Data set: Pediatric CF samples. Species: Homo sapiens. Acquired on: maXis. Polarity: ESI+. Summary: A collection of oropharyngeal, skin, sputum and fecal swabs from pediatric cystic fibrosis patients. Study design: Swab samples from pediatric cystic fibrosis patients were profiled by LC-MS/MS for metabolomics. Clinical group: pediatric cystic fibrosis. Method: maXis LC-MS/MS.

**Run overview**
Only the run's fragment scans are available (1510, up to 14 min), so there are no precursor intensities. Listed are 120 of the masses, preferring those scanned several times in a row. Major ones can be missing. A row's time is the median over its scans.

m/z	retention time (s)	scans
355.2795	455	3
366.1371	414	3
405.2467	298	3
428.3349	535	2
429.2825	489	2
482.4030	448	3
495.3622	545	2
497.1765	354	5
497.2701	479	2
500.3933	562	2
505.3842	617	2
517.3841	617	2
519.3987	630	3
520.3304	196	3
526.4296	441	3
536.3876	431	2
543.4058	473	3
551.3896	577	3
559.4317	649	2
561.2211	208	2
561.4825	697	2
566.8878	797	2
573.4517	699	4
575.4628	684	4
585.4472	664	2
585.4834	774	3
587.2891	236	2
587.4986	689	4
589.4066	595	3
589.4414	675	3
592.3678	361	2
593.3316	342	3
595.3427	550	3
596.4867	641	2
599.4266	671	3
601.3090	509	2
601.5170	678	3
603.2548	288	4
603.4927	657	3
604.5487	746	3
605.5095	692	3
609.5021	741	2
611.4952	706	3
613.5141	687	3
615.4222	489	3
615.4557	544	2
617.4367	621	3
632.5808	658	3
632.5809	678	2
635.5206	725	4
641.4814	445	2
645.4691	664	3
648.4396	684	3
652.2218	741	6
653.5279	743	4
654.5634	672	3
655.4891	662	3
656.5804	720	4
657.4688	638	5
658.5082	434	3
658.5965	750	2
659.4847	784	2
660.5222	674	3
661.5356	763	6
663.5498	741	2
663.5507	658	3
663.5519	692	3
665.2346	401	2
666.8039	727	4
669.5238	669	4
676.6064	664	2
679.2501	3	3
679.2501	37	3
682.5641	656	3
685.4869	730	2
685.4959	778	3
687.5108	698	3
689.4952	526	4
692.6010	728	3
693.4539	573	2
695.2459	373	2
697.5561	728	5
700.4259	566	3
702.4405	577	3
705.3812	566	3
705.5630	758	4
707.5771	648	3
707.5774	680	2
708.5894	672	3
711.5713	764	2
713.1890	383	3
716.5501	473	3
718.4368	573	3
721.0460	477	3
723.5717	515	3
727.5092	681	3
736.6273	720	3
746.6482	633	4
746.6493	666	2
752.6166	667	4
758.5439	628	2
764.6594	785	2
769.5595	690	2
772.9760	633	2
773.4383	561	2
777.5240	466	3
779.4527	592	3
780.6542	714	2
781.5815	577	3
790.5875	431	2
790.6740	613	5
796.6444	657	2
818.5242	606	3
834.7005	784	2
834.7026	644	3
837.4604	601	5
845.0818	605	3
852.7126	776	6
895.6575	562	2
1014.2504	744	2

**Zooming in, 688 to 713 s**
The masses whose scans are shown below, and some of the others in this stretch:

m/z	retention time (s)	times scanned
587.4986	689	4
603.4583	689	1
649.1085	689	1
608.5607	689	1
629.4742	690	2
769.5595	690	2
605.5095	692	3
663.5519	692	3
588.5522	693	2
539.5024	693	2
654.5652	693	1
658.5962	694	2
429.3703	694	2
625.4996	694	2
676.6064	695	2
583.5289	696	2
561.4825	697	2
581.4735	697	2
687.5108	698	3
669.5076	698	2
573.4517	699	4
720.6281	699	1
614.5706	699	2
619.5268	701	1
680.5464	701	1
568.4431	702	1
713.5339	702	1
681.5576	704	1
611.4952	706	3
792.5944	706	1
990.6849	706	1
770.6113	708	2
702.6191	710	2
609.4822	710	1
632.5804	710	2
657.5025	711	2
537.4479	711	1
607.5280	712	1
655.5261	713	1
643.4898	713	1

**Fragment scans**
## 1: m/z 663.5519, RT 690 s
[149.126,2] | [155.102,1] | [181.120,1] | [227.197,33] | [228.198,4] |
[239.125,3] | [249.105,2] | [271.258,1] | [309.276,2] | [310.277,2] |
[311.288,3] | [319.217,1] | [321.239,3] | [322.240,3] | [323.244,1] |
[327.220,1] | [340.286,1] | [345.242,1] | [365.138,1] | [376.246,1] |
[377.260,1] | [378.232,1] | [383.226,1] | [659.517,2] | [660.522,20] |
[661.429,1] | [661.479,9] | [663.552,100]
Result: Ion formula probably C41H75O6+. This scan alone may not settle the call.

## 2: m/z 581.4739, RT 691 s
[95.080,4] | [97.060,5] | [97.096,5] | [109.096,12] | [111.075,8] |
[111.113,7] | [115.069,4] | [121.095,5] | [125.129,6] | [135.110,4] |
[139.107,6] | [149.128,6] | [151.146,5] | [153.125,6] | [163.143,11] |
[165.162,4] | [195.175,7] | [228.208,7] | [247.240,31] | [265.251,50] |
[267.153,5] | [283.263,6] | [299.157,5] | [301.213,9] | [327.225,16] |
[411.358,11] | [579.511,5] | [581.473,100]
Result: Likely formula C33H66O6 ([M+Na]+, ion C33H66NaO6+). Another ion of the same compound would help confirm this. (p = 0.86).
Assigned peaks:
- 153.125: C8H18NaO+
- 265.251: C18H33O+
- 283.263: C18H35O2+
- 581.473: precursor

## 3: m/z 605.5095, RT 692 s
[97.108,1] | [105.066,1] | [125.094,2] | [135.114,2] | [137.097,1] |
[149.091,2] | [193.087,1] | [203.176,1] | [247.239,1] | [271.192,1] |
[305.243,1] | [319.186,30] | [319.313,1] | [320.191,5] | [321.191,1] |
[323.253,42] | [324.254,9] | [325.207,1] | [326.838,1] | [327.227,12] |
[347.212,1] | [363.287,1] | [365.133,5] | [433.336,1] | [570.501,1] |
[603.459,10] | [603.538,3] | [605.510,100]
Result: Ion formula probably C36H70NaO5+. Another ion of the same compound would help confirm this. (p = 0.68).
Assigned peaks:
- 125.094: C6H14NaO+
- 323.253: C18H36NaO3+
- 605.510: precursor

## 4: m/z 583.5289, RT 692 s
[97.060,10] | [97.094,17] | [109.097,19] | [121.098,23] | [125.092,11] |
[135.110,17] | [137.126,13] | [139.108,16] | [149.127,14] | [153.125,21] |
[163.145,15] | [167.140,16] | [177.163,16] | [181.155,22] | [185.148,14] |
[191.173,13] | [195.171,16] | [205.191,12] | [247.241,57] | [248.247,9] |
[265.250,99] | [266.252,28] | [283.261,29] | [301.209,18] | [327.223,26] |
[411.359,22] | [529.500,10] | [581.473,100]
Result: The ion is C36H71O5+. Much of the strong signal is not assigned to this ion.

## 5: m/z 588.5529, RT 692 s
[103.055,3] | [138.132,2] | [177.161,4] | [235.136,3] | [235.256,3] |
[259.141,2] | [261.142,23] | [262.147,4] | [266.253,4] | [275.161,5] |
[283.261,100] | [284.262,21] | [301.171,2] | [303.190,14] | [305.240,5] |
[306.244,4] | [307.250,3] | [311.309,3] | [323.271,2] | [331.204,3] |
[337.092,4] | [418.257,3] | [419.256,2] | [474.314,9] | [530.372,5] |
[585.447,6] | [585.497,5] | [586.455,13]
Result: Ion formula probably C35H74NO5+. This scan alone may not settle the call.

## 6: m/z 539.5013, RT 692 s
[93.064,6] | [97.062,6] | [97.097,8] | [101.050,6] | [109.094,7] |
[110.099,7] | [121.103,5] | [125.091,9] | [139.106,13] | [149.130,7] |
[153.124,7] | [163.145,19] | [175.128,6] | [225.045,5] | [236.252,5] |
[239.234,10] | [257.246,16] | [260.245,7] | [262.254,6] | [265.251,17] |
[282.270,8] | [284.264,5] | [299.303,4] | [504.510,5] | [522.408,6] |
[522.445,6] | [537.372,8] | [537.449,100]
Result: Ion formula probably C34H67O4+. Much of the strong signal is not assigned to this ion.

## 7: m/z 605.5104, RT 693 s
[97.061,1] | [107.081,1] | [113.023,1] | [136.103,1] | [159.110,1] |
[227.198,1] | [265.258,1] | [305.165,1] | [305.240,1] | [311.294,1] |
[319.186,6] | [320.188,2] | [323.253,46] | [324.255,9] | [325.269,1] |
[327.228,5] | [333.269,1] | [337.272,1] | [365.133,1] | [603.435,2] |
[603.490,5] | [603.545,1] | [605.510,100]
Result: Ion formula probably C36H70NaO5+. Another ion of the same compound would help confirm this. (p = 0.68).
Assigned peaks:
- 323.253: C18H36NaO3+
- 605.510: precursor

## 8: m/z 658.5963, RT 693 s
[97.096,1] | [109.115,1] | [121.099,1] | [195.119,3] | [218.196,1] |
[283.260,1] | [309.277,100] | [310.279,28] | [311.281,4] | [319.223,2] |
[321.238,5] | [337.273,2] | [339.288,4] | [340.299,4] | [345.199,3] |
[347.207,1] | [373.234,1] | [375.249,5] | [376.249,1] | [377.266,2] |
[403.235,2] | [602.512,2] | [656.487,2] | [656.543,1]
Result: Ion formula probably C39H80NO6+. (p = 0.59).
Possible structures for C39H76O6 [M+NH4]+ (probability):
- CCCCCCCCC=CCCCCCCCC(=O)OCCOCCOCCOCCOCCCCCCCCCCCCC (in silico) (0.15)
- not listed (0.85)
Assigned peaks:
- 309.277: C20H37O2+
- 339.288: C21H39O3+
- 340.299: C24H38N+

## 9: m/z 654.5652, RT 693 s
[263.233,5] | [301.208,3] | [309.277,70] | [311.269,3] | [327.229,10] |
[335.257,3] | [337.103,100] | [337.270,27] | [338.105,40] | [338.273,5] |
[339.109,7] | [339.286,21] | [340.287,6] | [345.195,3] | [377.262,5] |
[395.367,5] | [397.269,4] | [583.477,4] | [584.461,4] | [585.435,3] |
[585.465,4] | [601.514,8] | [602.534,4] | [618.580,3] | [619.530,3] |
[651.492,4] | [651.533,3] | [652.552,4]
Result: Ion formula probably C39H76NO6+.

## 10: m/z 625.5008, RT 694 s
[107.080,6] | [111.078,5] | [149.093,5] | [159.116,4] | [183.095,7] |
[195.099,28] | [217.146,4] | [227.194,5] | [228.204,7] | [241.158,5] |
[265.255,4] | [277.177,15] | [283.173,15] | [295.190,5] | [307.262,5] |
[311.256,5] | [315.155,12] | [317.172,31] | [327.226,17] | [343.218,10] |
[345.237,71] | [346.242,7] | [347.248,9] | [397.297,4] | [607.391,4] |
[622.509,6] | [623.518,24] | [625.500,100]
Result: Ion formula probably C35H70NaO7+. Another ion of the same compound would help confirm this.

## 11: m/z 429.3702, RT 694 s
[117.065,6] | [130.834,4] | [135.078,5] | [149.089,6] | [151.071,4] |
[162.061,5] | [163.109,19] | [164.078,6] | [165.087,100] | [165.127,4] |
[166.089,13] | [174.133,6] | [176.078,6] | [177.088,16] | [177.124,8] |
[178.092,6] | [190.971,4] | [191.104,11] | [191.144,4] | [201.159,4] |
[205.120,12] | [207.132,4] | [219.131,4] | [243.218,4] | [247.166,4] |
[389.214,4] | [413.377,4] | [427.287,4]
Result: Ion formula probably C29H49O2+. This scan alone may not settle the call. Much of the strong signal is not assigned to this ion.

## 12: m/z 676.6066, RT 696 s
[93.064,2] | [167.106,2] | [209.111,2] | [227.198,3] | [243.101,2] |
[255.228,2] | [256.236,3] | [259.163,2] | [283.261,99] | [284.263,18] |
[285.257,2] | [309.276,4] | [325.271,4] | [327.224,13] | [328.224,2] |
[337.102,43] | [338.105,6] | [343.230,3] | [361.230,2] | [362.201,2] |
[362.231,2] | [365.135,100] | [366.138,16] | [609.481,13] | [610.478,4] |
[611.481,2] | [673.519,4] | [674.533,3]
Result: Ion formula probably C39H82NO7+.

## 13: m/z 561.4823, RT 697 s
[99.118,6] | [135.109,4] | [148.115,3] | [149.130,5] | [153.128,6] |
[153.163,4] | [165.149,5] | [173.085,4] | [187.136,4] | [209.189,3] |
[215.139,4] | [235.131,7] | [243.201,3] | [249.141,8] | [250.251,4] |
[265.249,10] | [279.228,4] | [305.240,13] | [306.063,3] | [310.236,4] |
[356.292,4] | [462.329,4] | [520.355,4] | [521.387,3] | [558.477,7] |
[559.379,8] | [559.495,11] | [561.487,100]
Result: Ion formula probably C34H66NaO4+. Another ion of the same compound would help confirm this.

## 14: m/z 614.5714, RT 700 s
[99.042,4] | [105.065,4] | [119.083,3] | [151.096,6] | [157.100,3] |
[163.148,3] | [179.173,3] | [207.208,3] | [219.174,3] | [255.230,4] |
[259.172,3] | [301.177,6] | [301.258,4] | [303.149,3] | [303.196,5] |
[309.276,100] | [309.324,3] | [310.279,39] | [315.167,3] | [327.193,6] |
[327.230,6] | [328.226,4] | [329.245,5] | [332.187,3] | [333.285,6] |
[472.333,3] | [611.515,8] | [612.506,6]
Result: Ion formula probably C37H76NO5+. This scan alone may not settle the call. (p = 0.82).
Assigned peaks:
- 151.096: C6H15O4+
- 309.276: C20H37O2+

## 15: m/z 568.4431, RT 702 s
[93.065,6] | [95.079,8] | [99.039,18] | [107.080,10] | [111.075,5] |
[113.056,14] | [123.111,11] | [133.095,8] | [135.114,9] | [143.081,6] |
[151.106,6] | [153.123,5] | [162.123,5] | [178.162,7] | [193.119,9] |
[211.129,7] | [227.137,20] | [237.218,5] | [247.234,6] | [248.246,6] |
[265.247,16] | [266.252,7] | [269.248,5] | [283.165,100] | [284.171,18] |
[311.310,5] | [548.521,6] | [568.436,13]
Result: Low-mass fragments fit 162.123 C6H16N3O2+, 143.081 C6H11N2O2+. No formula scored well. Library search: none.

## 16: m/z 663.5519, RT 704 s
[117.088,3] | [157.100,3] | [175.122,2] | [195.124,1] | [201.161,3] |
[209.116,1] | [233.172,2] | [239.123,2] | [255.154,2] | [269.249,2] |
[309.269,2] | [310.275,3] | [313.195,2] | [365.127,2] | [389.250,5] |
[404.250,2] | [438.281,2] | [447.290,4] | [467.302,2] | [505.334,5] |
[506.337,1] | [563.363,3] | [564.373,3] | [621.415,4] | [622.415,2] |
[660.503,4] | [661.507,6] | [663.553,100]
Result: Ion formula probably C41H75O6+. This scan alone may not settle the call.

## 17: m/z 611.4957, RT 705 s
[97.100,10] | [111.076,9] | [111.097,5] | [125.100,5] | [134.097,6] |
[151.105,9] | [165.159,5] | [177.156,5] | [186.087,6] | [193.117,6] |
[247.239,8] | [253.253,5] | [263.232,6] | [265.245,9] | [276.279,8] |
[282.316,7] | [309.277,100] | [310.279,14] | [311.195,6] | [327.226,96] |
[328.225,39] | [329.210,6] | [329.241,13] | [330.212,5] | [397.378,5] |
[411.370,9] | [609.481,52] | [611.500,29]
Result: Ion formula probably C38H68NaO4+. This scan alone may not settle the call.

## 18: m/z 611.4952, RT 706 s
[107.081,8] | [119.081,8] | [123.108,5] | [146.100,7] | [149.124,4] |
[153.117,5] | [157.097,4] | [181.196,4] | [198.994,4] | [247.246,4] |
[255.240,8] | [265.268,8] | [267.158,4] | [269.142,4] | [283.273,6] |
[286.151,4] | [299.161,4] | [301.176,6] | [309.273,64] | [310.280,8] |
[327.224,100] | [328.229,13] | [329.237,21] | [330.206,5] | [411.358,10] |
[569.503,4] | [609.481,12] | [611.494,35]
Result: Ion formula probably C38H68NaO4+. This scan alone may not settle the call. Much of the strong signal is not assigned to this ion.

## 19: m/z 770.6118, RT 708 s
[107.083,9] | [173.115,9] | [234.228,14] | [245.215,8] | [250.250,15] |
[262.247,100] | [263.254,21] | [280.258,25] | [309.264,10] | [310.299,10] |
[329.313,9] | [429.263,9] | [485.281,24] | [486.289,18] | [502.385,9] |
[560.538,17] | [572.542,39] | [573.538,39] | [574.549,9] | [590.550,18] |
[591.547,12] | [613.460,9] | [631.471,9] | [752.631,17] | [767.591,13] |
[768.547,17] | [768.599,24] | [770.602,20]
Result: The ion is C44H84NO9+.

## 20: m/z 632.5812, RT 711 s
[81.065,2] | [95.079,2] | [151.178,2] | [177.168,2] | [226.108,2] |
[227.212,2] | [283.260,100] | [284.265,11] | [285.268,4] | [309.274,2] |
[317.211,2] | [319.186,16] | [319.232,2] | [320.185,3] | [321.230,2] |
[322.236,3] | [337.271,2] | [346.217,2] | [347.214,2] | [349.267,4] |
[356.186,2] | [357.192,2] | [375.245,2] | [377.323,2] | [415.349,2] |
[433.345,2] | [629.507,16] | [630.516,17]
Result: The ion is C37H78NO6+. This scan alone may not settle the call. Much of the strong signal is not assigned to this ion.

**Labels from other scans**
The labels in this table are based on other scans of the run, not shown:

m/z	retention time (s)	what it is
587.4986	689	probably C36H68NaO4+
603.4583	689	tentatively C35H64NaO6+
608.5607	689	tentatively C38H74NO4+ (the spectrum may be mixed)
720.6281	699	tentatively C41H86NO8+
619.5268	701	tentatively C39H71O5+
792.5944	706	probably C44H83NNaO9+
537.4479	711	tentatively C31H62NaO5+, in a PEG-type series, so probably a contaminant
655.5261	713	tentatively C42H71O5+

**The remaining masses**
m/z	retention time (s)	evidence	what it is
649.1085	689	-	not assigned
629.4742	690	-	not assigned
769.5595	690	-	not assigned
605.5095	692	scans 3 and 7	tentatively C36H70NaO5+
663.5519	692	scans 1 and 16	tentatively C41H75O6+
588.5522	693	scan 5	tentatively C35H74NO5+
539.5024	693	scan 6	tentatively C34H67O4+ (the spectrum may be mixed)
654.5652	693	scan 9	tentatively C39H76NO6+
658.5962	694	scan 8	tentatively C39H80NO6+
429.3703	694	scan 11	tentatively C29H49O2+ (the spectrum may be mixed)
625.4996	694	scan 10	tentatively C35H70NaO7+, in a PEG-type series, so probably a contaminant
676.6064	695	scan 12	tentatively C39H82NO7+
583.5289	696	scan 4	probably C36H71O5+ (the spectrum may be mixed)
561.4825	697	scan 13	tentatively C34H66NaO4+
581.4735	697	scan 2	probably C33H66O6 [M+Na]+, in a PEG-type series, so probably a contaminant
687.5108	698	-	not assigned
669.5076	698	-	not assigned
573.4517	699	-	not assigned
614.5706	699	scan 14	tentatively C37H76NO5+
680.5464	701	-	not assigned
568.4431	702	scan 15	not assigned
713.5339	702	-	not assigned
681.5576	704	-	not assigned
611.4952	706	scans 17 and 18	tentatively C38H68NaO4+
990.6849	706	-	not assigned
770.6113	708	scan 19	probably C44H84NO9+
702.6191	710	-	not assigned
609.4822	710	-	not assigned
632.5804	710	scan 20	probably C37H78NO6+ (the spectrum may be mixed)
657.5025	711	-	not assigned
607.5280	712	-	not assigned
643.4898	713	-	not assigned